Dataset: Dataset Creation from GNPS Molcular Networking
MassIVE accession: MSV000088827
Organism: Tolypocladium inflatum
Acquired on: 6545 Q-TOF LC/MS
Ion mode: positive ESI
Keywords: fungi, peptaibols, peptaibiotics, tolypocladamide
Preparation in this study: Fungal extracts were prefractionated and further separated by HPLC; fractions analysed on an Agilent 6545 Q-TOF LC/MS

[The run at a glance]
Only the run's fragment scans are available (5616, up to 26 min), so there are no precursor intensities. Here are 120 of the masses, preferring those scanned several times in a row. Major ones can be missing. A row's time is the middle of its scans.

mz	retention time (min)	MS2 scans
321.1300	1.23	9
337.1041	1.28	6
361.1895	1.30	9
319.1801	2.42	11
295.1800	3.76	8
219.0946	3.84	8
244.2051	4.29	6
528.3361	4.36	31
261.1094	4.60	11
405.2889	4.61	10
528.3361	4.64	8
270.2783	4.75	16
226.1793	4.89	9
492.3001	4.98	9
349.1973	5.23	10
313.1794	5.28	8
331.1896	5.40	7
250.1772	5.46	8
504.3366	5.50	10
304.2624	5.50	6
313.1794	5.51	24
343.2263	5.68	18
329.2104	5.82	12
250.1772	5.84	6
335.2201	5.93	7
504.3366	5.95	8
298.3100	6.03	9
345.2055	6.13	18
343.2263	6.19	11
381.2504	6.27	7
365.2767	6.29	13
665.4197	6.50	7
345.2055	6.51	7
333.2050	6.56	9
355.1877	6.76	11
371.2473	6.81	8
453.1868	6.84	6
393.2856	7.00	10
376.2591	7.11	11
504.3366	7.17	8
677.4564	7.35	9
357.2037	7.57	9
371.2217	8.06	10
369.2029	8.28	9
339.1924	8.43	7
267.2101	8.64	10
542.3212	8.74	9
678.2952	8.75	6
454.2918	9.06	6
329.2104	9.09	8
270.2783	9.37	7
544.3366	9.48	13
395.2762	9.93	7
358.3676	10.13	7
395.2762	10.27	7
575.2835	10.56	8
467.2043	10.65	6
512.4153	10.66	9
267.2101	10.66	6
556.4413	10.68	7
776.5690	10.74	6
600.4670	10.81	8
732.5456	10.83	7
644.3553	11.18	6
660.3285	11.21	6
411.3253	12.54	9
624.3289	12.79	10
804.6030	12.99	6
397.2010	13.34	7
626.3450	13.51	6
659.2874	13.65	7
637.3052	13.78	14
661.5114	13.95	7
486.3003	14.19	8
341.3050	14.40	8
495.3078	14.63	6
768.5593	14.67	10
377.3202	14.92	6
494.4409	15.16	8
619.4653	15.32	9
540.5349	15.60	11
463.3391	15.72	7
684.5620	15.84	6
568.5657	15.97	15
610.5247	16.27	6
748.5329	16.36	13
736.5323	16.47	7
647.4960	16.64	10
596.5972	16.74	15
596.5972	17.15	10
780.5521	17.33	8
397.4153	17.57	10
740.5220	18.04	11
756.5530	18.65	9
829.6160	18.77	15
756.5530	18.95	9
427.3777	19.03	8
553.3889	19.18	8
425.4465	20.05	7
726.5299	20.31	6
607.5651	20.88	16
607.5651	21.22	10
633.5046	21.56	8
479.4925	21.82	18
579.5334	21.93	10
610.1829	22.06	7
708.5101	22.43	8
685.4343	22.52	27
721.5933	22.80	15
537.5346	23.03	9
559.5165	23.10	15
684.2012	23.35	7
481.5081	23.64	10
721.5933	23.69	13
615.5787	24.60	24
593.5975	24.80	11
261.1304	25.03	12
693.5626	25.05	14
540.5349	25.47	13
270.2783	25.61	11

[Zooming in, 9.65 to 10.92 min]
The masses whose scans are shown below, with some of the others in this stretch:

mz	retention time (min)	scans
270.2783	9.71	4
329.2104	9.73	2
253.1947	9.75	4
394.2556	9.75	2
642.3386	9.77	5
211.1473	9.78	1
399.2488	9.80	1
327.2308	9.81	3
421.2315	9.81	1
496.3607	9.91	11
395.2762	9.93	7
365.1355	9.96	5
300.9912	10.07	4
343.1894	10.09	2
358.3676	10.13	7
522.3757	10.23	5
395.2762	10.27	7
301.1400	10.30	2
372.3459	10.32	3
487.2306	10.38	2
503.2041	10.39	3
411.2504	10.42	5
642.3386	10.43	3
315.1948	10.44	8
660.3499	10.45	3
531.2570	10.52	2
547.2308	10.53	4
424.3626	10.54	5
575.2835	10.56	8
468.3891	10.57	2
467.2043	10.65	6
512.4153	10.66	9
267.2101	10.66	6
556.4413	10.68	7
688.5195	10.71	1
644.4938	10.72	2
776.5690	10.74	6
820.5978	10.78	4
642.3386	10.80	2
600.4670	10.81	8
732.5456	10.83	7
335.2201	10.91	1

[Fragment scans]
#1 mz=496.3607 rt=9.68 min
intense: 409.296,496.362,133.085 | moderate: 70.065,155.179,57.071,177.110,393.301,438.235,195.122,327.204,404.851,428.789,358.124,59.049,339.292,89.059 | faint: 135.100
Small ions: 155.179 C11H23+, 89.059 C4H9O2+, 70.065 C4H8N+, 59.049 C3H7O+. No formula scored well. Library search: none.

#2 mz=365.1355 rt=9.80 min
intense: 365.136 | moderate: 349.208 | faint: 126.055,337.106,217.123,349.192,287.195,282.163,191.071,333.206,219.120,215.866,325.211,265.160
Tentative composition C20H22NaO5+. This scan alone may not settle the call.

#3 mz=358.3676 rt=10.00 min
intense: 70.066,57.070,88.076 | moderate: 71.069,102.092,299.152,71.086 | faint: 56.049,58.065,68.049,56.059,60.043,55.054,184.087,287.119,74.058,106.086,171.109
Composition C22H48NO2+; not identified further. This scan alone may not settle the call.
Peaks:
55.054 C4H7+
57.070 C4H9+
71.086 C5H11+

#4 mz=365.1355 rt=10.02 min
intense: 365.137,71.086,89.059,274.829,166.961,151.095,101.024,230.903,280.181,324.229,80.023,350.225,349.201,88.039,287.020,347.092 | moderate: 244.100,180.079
Tentative composition C20H22NaO5+. This scan alone may not settle the call. Some main peaks are unassigned, so the spectrum may be mixed.

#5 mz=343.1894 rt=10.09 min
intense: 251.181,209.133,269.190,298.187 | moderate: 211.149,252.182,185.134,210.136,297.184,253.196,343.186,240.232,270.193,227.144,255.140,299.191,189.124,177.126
Tentative composition C21H27O4+.

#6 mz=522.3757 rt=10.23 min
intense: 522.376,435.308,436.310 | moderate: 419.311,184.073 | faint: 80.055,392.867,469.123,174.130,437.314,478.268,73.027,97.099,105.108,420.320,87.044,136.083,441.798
Tentative composition C28H53NNaO6+. This ion alone may not settle the call.
Peaks:
73.027 C3H5O2+
87.044 C4H7O2+
419.311 C24H44NaO4+
435.308 C24H44NaO5+ loss of C4H9NO
522.376 precursor

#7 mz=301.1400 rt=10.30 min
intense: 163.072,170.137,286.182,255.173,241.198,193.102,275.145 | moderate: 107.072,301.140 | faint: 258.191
Tentative composition C16H22NaO4+. This scan alone may not settle the call.

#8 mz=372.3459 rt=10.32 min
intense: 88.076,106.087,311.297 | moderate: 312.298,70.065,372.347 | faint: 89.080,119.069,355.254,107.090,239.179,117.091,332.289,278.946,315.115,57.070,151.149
Tentative composition C22H46NO3+. This scan alone may not settle the call.
Peaks:
70.065 C4H8N+
88.076 C4H10NO+
106.087 C4H12NO2+
372.347 precursor

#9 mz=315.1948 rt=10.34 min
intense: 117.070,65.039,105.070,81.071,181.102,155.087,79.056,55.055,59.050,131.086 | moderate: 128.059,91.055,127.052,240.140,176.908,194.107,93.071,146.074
Composition C20H27O3+; not identified further.
Peaks:
55.055 C4H7+
59.050 C3H7O+
65.039 C5H5+
81.071 C6H9+
91.055 C7H7+
93.071 C7H9+
105.070 C8H9+
117.070 C9H9+
131.086 C10H11+
181.102 C14H13+

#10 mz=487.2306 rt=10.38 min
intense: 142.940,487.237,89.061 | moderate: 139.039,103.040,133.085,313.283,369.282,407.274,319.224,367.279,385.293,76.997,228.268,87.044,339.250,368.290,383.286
Losses from the precursor: SO3 to 407.274. Small ions: 139.039 C7H7O3+, 87.044 C4H7O2+. No formula scored well. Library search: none.

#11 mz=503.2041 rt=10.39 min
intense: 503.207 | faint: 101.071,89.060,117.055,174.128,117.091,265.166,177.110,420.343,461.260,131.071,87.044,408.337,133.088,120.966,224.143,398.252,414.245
Small ions: 174.128 C12H16N+, 117.091 C6H13O2+, 117.055 C5H9O3+, 87.044 C4H7O2+. No formula scored well. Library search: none.

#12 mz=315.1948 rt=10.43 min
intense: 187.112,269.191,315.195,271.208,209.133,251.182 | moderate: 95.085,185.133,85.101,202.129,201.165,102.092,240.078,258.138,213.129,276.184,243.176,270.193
C20H27O3+; most likely C20H26O3 as [M+H]+. No structure assigned.

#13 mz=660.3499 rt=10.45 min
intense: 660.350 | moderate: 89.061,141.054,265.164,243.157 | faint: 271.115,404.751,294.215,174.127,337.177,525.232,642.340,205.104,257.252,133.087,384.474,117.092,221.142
Losses from the precursor: H2O to 642.340. No formula scored well. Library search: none.

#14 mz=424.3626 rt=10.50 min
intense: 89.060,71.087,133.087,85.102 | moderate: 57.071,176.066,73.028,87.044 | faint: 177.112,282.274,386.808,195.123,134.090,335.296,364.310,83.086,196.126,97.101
[M+NH4]+ of C22H46O6; a weak lead is Laureth-5, CCCCCCCCCCCCOCCOCCOCCOCCOCCO or something close to it. This scan alone may not settle the call.
Peaks:
73.028 C3H5O2+
83.086 C6H11+
85.102 C6H13+
87.044 C4H7O2+
97.101 C7H13+
195.123 C8H19O5+

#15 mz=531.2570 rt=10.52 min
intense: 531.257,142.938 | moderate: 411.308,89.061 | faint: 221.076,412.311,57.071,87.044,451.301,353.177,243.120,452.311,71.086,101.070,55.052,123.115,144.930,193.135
Losses from the precursor: SO3 to 451.301. Small ions: 87.044 C4H7O2+. No formula scored well. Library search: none.

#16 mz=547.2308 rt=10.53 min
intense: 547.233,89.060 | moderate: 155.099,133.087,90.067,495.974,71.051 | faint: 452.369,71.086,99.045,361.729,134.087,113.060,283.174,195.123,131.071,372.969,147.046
Small ions: 89.060 C4H9O2+, 71.086 C5H11+. No formula scored well. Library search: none.

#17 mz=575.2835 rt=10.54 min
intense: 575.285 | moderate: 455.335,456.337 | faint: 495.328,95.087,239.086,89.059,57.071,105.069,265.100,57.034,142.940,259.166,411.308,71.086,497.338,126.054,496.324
Losses from the precursor: SO3 to 495.328. Small ions: 89.059 C4H9O2+, 71.086 C5H11+. No formula scored well. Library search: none.

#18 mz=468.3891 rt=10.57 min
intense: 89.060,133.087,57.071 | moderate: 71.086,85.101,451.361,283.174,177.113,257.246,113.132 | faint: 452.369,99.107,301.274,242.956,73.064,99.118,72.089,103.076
[M+NH4]+ of C24H50O7; a weak lead is Hexaethylene glycol monododecyl ether, CCCCCCCCCCCCOCCOCCOCCOCCOCCOCCO or something close to it. This scan alone may not settle the call.
Peaks:
71.086 C5H11+
85.101 C6H13+
113.132 C8H17+
283.174 C12H27O7+

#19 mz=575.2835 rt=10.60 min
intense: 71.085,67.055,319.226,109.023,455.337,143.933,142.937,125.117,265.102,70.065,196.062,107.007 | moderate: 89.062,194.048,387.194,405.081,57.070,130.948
Small ions: 70.065 C4H8N+, 57.070 C4H9+. No formula scored well. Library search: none.

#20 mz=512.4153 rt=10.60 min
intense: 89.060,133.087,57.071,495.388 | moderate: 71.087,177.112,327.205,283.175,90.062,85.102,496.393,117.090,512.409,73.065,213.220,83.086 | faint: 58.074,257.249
[M+NH4]+ of C26H54O8; a weak lead is Dodecylheptaglycol, CCCCCCCCCCCCOCCOCCOCCOCCOCCOCCOCCO or something close to it. Likely class: Organooxygen compounds.
Peaks:
57.071 C4H9+
73.065 C4H9O+
83.086 C6H11+
85.102 C6H13+
89.060 C4H9O2+
117.090 C6H13O2+
133.087 C6H13O3+
177.112 C8H17O4+
213.220 C14H29O+
283.175 C12H27O7+
495.388 C26H55O8+ loss of NH3
512.409 precursor

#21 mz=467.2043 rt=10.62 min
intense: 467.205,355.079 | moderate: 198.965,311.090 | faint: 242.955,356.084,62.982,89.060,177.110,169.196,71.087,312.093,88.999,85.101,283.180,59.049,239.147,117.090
Small ions: 89.060 C4H9O2+, 59.049 C3H7O+. No formula scored well. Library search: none.

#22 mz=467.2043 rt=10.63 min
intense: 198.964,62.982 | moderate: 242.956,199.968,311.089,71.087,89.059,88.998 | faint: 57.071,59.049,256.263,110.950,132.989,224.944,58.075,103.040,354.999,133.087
Small ions: 89.059 C4H9O2+, 59.049 C3H7O+. No formula scored well. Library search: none.

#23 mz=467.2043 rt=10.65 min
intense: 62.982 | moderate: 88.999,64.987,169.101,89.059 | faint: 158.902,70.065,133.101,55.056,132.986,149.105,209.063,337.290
Small ions: 169.101 C13H13+, 133.101 C10H13+, 89.059 C4H9O2+, 70.065 C4H8N+. No formula scored well. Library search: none.

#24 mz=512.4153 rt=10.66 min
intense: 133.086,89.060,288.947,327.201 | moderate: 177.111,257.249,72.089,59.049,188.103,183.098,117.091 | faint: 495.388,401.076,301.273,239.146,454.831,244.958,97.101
C26H58NO8+; most likely C26H54O8 as [M+NH4]+. No structure assigned. Likely class: Organooxygen compounds.
Ranked candidates for C26H54O8 [M+NH4]+:
Dodecylheptaglycol, CCCCCCCCCCCCOCCOCCOCCOCCOCCOCCOCCO 0.38
not listed 0.62
Peaks:
59.049 C3H7O+
89.060 C4H9O2+
97.101 C7H13+
117.091 C6H13O2+
133.086 C6H13O3+
177.111 C8H17O4+
327.201 C14H31O8+
495.388 C26H55O8+ loss of NH3

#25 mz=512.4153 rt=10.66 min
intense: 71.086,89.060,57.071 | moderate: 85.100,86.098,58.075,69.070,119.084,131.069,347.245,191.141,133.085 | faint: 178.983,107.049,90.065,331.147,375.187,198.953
[M+NH4]+ of C26H54O8; a weak lead is Dodecylheptaglycol, CCCCCCCCCCCCOCCOCCOCCOCCOCCOCCOCCO or something close to it. Likely class: Organooxygen compounds. This scan alone may not settle the call.
Peaks:
57.071 C4H9+
69.070 C5H9+
71.086 C5H11+
89.060 C4H9O2+
107.049 C7H7O+
133.085 C6H13O3+

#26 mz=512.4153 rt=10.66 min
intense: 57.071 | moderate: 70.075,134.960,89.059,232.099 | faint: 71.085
Tentative composition C26H58NO8+.
Ranked candidates for C26H54O8 [M+NH4]+:
Dodecylheptaglycol, CCCCCCCCCCCCOCCOCCOCCOCCOCCOCCOCCO 0.31
not listed 0.69
Peaks:
57.071 C4H9+
71.085 C5H11+
89.059 C4H9O2+

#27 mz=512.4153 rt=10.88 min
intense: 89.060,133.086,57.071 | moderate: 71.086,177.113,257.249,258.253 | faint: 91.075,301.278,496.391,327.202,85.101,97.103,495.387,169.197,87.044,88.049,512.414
C26H58NO8+; most likely C26H54O8 as [M+NH4]+. No structure assigned. This scan alone may not settle the call.
Ranked candidates for C26H54O8 [M+NH4]+:
Dodecylheptaglycol, CCCCCCCCCCCCOCCOCCOCCOCCOCCOCCOCCO 0.35
CCCCCCCOCCOCCOCCOCCOCCOCCOCCOCCCCC 0.03
not listed 0.62
Peaks:
71.086 C5H11+
85.101 C6H13+
87.044 C4H7O2+
89.060 C4H9O2+
91.075 C4H11O2+
133.086 C6H13O3+
327.202 C14H31O8+
512.414 precursor

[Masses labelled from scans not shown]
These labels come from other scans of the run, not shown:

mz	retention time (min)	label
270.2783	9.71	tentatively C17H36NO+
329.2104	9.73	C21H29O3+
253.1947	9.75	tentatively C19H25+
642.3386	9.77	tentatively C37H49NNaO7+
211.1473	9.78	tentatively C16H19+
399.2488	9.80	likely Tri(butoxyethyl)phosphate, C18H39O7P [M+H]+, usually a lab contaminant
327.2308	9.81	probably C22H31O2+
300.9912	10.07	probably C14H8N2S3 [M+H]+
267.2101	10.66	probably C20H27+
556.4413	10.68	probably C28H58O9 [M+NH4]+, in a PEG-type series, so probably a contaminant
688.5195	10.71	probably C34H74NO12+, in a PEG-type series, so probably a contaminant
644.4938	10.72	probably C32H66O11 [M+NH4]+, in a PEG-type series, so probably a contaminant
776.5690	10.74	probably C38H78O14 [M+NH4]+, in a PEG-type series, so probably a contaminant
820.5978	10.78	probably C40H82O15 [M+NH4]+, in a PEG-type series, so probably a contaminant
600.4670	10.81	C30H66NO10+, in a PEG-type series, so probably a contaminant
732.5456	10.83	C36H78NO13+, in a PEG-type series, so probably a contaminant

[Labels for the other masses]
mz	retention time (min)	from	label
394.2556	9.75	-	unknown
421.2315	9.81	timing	probably [M+Na]+ of the molecule that gives 399.2488 (likely Tri(butoxyethyl)phosphate), usually a lab contaminant
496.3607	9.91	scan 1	unknown
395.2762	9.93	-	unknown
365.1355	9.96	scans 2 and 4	tentatively C20H22NaO5+
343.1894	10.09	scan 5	tentatively C21H27O4+
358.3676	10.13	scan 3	probably C22H48NO2+
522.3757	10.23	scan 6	tentatively C28H53NNaO6+
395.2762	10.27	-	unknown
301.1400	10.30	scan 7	tentatively C16H22NaO4+
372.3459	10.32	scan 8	tentatively C22H46NO3+
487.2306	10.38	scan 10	unknown
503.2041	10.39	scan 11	unknown
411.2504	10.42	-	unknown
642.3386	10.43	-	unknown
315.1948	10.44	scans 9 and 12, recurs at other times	probably C20H26O3 [M+H]+ (perhaps background, or a peak's tail)
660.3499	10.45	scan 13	unknown
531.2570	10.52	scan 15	unknown
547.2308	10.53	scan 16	unknown
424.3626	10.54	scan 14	tentatively Laureth-5 or an isomer, C22H46O6 [M+NH4]+, usually a lab contaminant
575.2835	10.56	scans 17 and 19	unknown
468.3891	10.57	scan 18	tentatively Hexaethylene glycol monododecyl ether or an isomer, C24H50O7 [M+NH4]+, usually a lab contaminant
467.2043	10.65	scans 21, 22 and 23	unknown
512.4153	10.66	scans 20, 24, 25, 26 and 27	tentatively Dodecylheptaglycol or an isomer, C26H54O8 [M+NH4]+, usually a lab contaminant
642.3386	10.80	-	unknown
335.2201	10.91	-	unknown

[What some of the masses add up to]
- At 9.80 min, 2 masses probably come from one molecule, likely Tri(butoxyethyl)phosphate (C18H39O7P), usually a lab contaminant: 399.2488 [M+H]+ and 421.2315 [M+Na]+.